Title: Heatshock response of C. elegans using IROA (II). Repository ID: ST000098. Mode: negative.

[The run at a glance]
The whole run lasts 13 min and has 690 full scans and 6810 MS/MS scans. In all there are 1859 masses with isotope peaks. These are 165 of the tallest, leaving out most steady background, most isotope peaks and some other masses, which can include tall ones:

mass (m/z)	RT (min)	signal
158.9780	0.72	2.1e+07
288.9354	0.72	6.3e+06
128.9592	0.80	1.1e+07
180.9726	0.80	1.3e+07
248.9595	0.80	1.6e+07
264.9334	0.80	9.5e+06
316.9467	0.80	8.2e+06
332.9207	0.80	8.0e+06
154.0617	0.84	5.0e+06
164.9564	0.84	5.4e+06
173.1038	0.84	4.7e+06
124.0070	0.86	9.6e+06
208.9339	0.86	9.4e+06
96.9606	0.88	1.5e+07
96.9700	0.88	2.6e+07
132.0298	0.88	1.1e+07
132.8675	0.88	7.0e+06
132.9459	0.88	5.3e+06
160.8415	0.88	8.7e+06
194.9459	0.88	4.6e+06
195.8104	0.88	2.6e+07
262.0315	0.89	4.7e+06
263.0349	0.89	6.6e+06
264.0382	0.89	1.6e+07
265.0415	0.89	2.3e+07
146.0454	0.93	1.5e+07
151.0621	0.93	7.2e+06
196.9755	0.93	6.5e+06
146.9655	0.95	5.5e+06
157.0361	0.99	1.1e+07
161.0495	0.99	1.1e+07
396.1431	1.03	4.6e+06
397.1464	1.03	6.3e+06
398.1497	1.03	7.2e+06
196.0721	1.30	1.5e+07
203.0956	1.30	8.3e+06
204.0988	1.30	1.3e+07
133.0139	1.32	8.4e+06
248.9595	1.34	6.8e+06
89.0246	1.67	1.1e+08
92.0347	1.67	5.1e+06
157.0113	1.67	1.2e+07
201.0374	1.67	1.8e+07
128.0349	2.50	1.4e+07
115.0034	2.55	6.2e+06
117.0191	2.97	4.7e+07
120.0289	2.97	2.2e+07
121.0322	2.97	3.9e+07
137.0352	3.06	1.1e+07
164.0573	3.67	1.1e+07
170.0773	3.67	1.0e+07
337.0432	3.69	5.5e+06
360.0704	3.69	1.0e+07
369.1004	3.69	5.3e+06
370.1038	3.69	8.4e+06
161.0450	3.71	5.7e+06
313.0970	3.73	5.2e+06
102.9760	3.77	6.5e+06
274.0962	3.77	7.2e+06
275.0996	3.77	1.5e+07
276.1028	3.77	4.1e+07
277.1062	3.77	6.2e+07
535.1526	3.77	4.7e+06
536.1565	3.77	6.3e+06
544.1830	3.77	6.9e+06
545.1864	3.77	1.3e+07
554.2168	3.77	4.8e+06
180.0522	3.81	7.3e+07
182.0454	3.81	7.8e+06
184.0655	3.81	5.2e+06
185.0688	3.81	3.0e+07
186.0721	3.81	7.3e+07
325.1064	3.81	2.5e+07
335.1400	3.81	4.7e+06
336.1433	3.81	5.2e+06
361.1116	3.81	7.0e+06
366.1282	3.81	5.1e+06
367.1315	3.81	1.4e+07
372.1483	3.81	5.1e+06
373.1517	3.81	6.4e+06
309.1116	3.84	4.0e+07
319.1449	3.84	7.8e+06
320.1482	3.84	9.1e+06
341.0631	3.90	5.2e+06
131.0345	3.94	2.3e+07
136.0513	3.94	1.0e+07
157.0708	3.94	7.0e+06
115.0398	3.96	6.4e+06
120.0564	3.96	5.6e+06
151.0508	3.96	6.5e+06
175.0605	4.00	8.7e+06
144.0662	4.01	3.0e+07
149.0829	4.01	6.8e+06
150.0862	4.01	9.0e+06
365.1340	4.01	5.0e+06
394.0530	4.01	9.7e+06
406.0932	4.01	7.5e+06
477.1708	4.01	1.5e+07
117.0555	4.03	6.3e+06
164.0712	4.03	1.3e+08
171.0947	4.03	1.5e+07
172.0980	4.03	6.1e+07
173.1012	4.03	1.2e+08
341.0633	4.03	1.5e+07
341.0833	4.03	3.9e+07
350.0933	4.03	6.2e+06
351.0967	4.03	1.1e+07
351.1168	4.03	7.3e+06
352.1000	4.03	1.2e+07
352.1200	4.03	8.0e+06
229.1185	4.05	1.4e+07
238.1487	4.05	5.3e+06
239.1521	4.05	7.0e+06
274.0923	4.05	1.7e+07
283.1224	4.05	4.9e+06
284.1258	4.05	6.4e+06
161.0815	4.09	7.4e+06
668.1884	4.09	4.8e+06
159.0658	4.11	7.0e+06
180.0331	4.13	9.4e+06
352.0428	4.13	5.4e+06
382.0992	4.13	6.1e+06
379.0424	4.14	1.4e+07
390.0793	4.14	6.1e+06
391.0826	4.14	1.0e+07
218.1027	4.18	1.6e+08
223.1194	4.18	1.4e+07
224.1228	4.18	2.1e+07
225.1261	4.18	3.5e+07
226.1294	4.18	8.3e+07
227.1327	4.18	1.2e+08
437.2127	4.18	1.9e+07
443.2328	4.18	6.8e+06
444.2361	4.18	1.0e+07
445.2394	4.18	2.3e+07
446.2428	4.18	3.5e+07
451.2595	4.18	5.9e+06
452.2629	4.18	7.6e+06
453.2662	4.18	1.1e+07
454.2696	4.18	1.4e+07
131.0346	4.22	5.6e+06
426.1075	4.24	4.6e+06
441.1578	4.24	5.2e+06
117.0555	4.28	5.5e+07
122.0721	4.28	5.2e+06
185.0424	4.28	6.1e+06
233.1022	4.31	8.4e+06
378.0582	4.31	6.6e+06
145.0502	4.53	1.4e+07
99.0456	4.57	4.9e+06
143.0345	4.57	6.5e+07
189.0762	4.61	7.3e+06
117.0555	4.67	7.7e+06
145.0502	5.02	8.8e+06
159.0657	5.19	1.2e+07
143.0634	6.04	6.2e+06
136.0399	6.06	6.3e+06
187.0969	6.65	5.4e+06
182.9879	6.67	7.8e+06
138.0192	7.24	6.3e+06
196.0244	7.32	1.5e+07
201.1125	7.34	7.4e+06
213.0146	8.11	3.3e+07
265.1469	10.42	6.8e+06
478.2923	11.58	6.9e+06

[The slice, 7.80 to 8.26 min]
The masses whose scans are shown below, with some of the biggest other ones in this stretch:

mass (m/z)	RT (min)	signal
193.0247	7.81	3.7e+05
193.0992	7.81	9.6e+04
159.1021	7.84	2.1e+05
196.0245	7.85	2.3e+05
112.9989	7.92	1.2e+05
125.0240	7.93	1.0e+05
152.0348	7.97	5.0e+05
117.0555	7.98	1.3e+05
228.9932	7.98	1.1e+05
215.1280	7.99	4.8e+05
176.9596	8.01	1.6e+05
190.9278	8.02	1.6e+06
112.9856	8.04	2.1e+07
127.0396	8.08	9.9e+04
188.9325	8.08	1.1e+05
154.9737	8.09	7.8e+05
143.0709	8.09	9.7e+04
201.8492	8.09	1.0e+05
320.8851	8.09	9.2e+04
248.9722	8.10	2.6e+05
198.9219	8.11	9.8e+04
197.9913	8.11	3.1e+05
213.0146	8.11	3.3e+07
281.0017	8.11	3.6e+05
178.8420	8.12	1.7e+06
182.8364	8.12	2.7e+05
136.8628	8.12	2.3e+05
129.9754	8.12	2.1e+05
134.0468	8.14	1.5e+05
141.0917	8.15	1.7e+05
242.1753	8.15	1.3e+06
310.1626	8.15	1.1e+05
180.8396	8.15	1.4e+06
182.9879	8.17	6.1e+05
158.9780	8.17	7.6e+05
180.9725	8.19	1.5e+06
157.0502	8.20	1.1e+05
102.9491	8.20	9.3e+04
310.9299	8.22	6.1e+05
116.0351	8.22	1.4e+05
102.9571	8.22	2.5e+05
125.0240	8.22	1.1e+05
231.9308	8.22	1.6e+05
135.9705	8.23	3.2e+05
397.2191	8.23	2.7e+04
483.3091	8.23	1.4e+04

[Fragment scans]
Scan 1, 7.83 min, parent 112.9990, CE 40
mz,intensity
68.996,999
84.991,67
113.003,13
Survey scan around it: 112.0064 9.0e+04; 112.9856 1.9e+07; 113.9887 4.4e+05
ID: Tentative composition C3HN2O3-. A better scan would help confirm this. Some main peaks are unassigned, so the spectrum may be mixed. The spectrum may be mixed.

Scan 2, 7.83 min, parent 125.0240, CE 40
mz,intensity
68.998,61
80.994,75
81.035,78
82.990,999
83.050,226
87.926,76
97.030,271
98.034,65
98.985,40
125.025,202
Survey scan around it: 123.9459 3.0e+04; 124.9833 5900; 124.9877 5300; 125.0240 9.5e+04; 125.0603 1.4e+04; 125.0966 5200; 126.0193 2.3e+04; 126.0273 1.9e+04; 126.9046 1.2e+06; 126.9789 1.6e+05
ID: Losses from the precursor: CO to 97.030. Formula: undetermined. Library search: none.

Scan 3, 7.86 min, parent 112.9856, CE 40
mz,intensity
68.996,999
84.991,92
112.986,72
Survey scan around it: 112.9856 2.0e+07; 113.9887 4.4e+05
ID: Ion formula C2F3O2-; adduct and structure open. Possibly formed in the source.
Assigned peaks:
  112.986: C2F3O2- precursor
  84.991: CF3O- (loss of CO)
  68.996: CF3- (loss of CO2)

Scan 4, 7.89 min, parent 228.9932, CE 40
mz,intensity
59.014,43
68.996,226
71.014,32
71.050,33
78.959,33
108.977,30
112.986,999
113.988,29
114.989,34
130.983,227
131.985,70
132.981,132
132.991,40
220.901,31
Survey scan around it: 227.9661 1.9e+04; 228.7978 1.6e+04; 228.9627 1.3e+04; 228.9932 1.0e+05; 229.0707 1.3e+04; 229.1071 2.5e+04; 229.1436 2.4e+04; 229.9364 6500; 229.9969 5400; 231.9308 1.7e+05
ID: Ion formula C4H3F6O4-; adduct and structure open. This ion alone may not settle the call.
Assigned peaks:
  132.991: C2HF4O2- (loss of C2H2F2O2)
  112.986: C2F3O2-
  68.996: CF3-
  59.014: C2H3O2-

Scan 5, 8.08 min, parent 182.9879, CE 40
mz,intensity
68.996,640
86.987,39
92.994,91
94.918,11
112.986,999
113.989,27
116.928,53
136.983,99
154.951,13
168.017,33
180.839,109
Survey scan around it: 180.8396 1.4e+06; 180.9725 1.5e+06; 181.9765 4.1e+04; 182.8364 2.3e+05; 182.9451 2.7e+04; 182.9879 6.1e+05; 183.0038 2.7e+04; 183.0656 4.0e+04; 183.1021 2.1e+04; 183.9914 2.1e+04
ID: Ion formula C3HF6O2-; adduct and structure open. A better scan would help confirm this.
Assigned peaks:
  112.986: C2F3O2- (loss of CHF3)
  68.996: CF3-

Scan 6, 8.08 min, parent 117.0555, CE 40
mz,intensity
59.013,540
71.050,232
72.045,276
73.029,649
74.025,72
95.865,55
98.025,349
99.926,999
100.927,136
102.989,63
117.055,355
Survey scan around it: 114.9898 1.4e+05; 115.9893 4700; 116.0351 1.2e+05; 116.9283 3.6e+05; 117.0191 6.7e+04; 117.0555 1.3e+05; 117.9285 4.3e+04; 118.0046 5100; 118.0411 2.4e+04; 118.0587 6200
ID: Ion formula C5H9O3-; adduct and structure open. The spectrum may be mixed.

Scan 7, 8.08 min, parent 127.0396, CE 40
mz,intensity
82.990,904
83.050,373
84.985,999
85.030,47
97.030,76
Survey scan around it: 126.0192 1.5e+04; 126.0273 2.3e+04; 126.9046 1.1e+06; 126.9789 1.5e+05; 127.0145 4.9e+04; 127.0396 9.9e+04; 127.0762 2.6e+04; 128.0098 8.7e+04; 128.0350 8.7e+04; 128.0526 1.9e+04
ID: Tentative composition C6H7O3-. The spectrum may be mixed.

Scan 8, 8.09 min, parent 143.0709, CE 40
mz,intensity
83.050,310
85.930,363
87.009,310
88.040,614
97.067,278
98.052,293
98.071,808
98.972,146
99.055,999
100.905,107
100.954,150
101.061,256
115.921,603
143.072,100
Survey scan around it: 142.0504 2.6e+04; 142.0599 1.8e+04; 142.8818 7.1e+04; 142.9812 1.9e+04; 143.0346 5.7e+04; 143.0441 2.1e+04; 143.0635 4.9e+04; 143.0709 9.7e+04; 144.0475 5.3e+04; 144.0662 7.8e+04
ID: Ion formula C7H11O3-; adduct and structure open. Some main peaks are unassigned, so the spectrum may be mixed. The spectrum may be mixed.

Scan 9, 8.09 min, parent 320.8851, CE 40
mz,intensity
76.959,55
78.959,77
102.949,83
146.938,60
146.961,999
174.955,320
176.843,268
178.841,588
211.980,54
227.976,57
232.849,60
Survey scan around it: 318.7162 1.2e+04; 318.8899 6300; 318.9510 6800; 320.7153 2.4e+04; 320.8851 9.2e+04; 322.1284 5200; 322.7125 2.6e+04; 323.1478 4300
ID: Likely inorganic or metal-containing ion.

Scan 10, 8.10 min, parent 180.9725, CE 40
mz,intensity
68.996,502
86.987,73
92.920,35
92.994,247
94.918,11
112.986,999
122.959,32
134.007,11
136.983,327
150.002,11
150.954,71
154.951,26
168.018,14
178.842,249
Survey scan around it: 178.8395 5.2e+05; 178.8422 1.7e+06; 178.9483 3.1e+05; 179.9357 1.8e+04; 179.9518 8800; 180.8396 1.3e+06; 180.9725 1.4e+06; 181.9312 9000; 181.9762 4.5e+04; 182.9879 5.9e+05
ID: Likely Trifluoroacetic acid, O=C(O)C(F)(F)F (C2HF3O2, [M-H+HCOONa]-). This ion alone may not settle the call.
Assigned peaks:
  136.983: C2HF3NaO2- (loss of CO2)
  112.986: C2F3O2- (loss of CHNaO2)
  86.987: CHFNaO2- (loss of C2F2O2)
  68.996: CF3-

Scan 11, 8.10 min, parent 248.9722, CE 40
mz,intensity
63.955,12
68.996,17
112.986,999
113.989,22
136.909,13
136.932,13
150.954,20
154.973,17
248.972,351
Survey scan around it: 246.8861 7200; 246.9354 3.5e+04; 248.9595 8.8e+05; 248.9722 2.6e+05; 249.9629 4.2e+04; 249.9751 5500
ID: Likely inorganic or metal-containing ion. A better scan would help confirm this. The spectrum may be mixed.

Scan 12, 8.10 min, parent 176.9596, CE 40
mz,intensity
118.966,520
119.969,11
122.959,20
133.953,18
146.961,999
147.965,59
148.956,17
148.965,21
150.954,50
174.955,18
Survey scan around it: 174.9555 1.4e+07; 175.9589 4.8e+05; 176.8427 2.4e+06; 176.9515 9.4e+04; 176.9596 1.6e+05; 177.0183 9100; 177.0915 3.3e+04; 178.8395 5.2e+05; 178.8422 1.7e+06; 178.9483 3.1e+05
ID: Likely inorganic or metal-containing ion. The spectrum may be mixed.

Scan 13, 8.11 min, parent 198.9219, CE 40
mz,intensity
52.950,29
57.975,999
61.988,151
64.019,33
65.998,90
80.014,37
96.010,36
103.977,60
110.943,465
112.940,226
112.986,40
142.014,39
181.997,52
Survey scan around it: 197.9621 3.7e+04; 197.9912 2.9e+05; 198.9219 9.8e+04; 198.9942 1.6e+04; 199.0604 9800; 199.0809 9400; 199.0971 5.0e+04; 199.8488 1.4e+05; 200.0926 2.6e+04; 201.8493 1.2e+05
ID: Likely inorganic or metal-containing ion.

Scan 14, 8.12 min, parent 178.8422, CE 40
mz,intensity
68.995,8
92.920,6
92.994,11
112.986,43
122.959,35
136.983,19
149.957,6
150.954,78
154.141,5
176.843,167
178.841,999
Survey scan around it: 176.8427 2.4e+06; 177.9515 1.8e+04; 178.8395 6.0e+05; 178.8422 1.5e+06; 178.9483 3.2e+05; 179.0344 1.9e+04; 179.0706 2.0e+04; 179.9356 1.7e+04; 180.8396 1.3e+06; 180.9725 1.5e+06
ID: Likely inorganic or metal-containing ion.

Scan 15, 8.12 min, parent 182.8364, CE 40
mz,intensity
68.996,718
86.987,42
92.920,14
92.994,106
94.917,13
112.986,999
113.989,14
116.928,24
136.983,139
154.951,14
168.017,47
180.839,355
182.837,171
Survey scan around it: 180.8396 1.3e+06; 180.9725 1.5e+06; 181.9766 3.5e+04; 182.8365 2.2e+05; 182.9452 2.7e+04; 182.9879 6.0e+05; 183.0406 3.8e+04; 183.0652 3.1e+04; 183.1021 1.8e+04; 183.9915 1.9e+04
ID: Likely inorganic or metal-containing ion. The spectrum may be mixed.

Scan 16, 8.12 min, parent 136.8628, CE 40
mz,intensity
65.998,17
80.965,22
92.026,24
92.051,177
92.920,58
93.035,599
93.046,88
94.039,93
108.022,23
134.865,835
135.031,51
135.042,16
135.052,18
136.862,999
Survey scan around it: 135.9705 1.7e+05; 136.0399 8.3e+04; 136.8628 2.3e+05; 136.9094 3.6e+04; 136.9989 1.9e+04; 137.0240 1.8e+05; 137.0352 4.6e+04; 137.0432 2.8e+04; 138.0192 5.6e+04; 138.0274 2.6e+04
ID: Formula: undetermined. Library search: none. The spectrum may be mixed.

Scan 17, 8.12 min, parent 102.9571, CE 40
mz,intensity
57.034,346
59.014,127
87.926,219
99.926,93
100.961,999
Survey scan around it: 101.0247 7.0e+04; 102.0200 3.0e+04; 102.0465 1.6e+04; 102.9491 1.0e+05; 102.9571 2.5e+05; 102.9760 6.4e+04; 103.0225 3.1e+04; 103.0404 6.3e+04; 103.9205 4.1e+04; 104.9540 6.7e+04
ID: Likely inorganic or metal-containing ion. The spectrum may be mixed.

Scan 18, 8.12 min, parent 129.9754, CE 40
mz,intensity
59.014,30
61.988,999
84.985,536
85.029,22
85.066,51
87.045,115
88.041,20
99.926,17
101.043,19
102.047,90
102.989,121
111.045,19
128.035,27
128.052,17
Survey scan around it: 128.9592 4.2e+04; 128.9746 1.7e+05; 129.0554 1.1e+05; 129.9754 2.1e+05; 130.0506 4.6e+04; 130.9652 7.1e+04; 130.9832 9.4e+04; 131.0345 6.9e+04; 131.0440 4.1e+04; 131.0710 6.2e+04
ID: Formula: undetermined. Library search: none.

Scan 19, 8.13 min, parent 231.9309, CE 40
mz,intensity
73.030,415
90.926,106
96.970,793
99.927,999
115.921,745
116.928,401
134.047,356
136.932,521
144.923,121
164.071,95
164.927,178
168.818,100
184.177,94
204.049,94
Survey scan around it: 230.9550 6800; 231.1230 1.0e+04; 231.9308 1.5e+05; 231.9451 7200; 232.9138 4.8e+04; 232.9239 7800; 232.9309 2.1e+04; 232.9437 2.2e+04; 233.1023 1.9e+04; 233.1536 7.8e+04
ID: Likely inorganic or metal-containing ion.

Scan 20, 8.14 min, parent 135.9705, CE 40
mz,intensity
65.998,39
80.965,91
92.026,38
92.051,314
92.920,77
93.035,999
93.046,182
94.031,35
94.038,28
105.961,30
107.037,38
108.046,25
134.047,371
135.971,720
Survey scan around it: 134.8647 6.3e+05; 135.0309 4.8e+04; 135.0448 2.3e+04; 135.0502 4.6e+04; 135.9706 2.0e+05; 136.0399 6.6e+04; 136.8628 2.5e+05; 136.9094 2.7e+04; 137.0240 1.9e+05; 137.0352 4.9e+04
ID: Likely formula C2H3NO4S ([M-H]-, ion C2H2NO4S-).

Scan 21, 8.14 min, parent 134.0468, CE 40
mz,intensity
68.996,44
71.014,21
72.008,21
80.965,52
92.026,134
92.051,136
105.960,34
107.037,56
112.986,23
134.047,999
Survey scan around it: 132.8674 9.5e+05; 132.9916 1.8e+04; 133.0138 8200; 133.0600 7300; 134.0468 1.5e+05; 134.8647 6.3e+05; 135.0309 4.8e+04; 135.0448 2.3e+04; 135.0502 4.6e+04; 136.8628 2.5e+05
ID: Losses from the precursor: HCN to 107.037. Formula: undetermined. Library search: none.

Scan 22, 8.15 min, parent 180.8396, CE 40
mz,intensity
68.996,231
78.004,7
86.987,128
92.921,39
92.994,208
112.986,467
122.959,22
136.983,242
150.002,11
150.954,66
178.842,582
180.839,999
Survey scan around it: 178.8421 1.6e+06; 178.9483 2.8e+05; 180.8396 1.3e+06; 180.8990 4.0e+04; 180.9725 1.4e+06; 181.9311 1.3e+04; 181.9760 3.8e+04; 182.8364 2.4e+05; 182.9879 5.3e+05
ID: Likely inorganic or metal-containing ion. The spectrum may be mixed.

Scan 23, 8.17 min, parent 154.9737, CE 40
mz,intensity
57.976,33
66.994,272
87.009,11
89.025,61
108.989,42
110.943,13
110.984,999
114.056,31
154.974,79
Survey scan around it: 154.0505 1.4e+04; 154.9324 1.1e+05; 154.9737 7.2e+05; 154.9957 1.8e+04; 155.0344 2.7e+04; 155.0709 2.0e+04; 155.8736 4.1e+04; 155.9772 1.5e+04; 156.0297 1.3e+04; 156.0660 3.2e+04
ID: Losses from the precursor: CO2 to 110.984. Formula: undetermined. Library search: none.

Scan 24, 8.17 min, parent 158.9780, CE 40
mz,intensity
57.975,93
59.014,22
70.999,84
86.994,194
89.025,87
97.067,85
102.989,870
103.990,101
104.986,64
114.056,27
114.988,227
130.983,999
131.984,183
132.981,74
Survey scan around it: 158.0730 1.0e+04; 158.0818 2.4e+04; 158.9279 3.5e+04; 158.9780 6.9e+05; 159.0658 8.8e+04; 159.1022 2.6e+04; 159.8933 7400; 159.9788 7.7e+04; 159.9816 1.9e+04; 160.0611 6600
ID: Losses from the precursor: CO to 130.983, CO2 to 114.988. Formula: undetermined. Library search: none.

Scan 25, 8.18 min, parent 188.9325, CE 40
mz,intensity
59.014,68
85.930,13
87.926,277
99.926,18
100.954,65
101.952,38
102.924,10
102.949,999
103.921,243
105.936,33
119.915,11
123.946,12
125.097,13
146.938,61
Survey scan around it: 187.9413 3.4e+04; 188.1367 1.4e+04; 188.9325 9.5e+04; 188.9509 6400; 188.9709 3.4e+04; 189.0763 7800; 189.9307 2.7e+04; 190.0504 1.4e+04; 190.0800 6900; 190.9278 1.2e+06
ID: Likely inorganic or metal-containing ion.

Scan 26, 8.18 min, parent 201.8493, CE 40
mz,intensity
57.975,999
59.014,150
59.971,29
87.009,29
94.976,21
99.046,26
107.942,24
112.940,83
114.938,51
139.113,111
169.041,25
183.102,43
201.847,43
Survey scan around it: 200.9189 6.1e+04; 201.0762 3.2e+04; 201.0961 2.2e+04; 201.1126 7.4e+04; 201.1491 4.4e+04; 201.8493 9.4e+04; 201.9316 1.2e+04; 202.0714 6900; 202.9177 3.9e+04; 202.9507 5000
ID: Likely inorganic or metal-containing ion. The spectrum may be mixed.

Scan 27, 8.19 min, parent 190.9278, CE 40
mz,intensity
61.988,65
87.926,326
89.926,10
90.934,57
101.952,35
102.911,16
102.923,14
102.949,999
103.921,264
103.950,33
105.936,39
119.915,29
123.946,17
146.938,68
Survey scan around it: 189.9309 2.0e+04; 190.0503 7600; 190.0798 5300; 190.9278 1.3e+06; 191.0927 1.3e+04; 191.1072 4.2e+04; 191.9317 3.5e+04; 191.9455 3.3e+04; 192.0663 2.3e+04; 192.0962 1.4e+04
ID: Likely inorganic or metal-containing ion.

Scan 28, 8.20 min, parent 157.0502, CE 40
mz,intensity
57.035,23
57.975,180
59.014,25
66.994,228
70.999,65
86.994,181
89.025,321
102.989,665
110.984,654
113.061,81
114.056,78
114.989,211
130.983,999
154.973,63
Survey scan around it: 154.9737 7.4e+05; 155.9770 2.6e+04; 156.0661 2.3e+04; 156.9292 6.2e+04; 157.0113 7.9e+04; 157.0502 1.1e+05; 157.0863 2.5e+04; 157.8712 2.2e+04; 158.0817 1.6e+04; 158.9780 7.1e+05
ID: Tentative composition C7H9O4-. Some main peaks are unassigned, so the spectrum may be mixed. The spectrum may be mixed.

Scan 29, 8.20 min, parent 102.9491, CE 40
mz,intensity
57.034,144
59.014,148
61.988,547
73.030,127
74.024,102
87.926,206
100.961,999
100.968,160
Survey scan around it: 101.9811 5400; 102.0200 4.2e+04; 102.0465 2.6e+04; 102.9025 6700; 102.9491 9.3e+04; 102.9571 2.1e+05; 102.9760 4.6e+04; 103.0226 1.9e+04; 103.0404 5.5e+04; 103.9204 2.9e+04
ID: Formula: undetermined. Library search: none. The spectrum may be mixed.

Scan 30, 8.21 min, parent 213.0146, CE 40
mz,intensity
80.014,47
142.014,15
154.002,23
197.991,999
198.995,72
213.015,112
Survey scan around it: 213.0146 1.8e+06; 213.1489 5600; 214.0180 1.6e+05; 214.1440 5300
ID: Likely formula C7H6N2O6 ([M-H]-, ion C7H5N2O6-).
Candidates for C7H6N2O6 [M-H]-, with the chance of each:
  2-Methoxy-4,6-dinitrophenol, COc1cc([N+](=O)[O-])cc([N+](=O)[O-])c1O: 0.10
  3,5-dinitroguaiacol, COc1c(O)cc([N+](=O)[O-])cc1[N+](=O)[O-]: 0.06
  2-methoxy-3,4-dinitrophenol, COc1c(O)ccc([N+](=O)[O-])c1[N+](=O)[O-]: 0.04
  other: 0.80
Assigned peaks:
  213.015: C7H5N2O6- precursor
  80.014: C4H2NO-

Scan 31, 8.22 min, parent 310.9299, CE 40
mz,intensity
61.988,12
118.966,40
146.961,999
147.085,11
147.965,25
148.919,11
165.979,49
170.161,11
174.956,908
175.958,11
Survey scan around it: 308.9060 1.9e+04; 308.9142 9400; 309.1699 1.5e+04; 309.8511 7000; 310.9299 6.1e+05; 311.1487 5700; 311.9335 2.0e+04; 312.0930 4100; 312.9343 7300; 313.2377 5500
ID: Likely inorganic or metal-containing ion.

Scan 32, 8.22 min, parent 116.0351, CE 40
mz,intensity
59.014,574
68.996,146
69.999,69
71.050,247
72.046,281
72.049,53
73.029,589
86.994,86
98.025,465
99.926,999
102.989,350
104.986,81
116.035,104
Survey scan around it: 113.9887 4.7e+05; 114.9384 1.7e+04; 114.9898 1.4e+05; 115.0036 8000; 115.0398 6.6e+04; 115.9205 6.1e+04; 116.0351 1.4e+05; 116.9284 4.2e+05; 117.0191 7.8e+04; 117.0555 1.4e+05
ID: Likely formula C4H7NO3 ([M-H]-, ion C4H6NO3-).
Candidates for C4H7NO3 [M-H]-, with the chance of each:
  Succinamic acid, NC(=O)CCC(=O)O: 0.30
  4-hydroxy-5-methyl-1,3-oxazolidin-2-one, CC1OC(=O)NC1O: 0.05
  other: 0.65
Assigned peaks:
  116.035: C4H6NO3- precursor
  98.025: C4H4NO2- (loss of H2O)
  73.029: C3H5O2- (loss of HNCO)
  72.046: C3H6NO- (loss of CO2)
  59.014: C2H3O2- (loss of C2H3NO)

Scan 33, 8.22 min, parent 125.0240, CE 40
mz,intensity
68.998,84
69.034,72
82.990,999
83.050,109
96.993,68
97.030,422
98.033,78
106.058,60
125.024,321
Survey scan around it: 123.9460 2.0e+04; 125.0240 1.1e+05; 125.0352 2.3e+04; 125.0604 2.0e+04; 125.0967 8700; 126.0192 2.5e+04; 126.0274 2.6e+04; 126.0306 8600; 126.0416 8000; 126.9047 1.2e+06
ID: Losses from the precursor: CO to 97.030. Formula: undetermined. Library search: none.

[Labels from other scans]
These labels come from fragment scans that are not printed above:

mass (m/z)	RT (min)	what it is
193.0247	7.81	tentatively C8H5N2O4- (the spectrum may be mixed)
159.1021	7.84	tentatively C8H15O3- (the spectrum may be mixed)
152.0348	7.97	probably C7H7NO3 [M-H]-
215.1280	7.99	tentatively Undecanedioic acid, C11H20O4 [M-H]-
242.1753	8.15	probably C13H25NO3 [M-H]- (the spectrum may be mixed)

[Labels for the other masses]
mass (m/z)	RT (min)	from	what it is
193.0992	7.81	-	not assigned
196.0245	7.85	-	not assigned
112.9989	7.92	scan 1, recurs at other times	tentatively C3HN2O3- (the spectrum may be mixed) (perhaps background, or a peak's tail)
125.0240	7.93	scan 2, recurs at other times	not assigned (perhaps background, or a peak's tail)
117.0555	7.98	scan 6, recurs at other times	probably C5H9O3- (the spectrum may be mixed) (perhaps background, or a peak's tail)
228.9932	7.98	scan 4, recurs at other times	probably C4H3F6O4- (perhaps background, or a peak's tail)
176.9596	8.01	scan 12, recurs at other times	probably an inorganic or metal-containing ion (perhaps background, or a peak's tail)
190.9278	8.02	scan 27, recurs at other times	probably an inorganic or metal-containing ion (perhaps background, or a peak's tail)
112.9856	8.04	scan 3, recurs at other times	C2F3O2- (perhaps background, or a peak's tail)
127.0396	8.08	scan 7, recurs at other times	tentatively C6H7O3- (the spectrum may be mixed) (perhaps background, or a peak's tail)
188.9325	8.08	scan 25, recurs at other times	probably an inorganic or metal-containing ion (perhaps background, or a peak's tail)
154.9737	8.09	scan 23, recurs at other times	not assigned (perhaps background, or a peak's tail)
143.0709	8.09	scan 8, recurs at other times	probably C7H11O3- (the spectrum may be mixed) (perhaps background, or a peak's tail)
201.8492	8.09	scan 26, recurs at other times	probably an inorganic or metal-containing ion (perhaps background, or a peak's tail)
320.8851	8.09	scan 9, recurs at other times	probably an inorganic or metal-containing ion (perhaps background, or a peak's tail)
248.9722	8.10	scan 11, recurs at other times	probably an inorganic or metal-containing ion (perhaps background, or a peak's tail)
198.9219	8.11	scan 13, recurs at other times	probably an inorganic or metal-containing ion (perhaps background, or a peak's tail)
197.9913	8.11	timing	probably an in-source fragment of the molecule that gives 213.0146 (C7H6N2O6)
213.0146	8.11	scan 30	probably C7H6N2O6 [M-H]-
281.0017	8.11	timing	probably [M-H+HCOONa]- of the molecule that gives 213.0146 (C7H6N2O6)
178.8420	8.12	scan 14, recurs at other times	probably an inorganic or metal-containing ion (perhaps background, or a peak's tail)
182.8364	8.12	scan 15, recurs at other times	probably an inorganic or metal-containing ion (perhaps background, or a peak's tail)
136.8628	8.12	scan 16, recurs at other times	not assigned (perhaps background, or a peak's tail)
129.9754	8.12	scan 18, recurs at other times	not assigned (perhaps background, or a peak's tail)
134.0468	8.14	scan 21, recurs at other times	not assigned (perhaps background, or a peak's tail)
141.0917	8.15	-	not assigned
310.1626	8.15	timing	probably [M-H+HCOONa]- of the molecule that gives 242.1753 (C13H25NO3)
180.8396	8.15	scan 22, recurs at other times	probably an inorganic or metal-containing ion (perhaps background, or a peak's tail)
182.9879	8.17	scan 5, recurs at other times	probably C3HF6O2- (perhaps background, or a peak's tail)
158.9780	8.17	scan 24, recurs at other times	not assigned (perhaps background, or a peak's tail)
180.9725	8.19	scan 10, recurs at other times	likely Trifluoroacetic acid, C2HF3O2 [M-H+HCOONa]-, usually a lab contaminant (perhaps background, or a peak's tail)
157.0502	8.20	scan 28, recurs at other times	tentatively C7H9O4- (the spectrum may be mixed) (perhaps background, or a peak's tail)
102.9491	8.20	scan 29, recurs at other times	not assigned (perhaps background, or a peak's tail)
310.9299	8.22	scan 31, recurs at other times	probably an inorganic or metal-containing ion (perhaps background, or a peak's tail)
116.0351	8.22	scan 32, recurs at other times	probably C4H7NO3 [M-H]- (perhaps background, or a peak's tail)
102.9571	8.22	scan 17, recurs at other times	probably an inorganic or metal-containing ion (perhaps background, or a peak's tail)
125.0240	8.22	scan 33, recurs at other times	not assigned (perhaps background, or a peak's tail)
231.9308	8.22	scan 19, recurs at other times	probably an inorganic or metal-containing ion (perhaps background, or a peak's tail)
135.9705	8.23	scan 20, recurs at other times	probably C2H3NO4S [M-H]- (perhaps background, or a peak's tail)
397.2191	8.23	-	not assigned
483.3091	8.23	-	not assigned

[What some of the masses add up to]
- At 8.11 min, 3 masses probably come from one molecule, C7H6N2O6: 213.0146 [M-H]-, 281.0017 [M-H+HCOONa]- and 197.9913 fragment.
- At 8.15 min, 2 masses probably come from one molecule, C13H25NO3: 242.1753 [M-H]- and 310.1626 [M-H+HCOONa]-.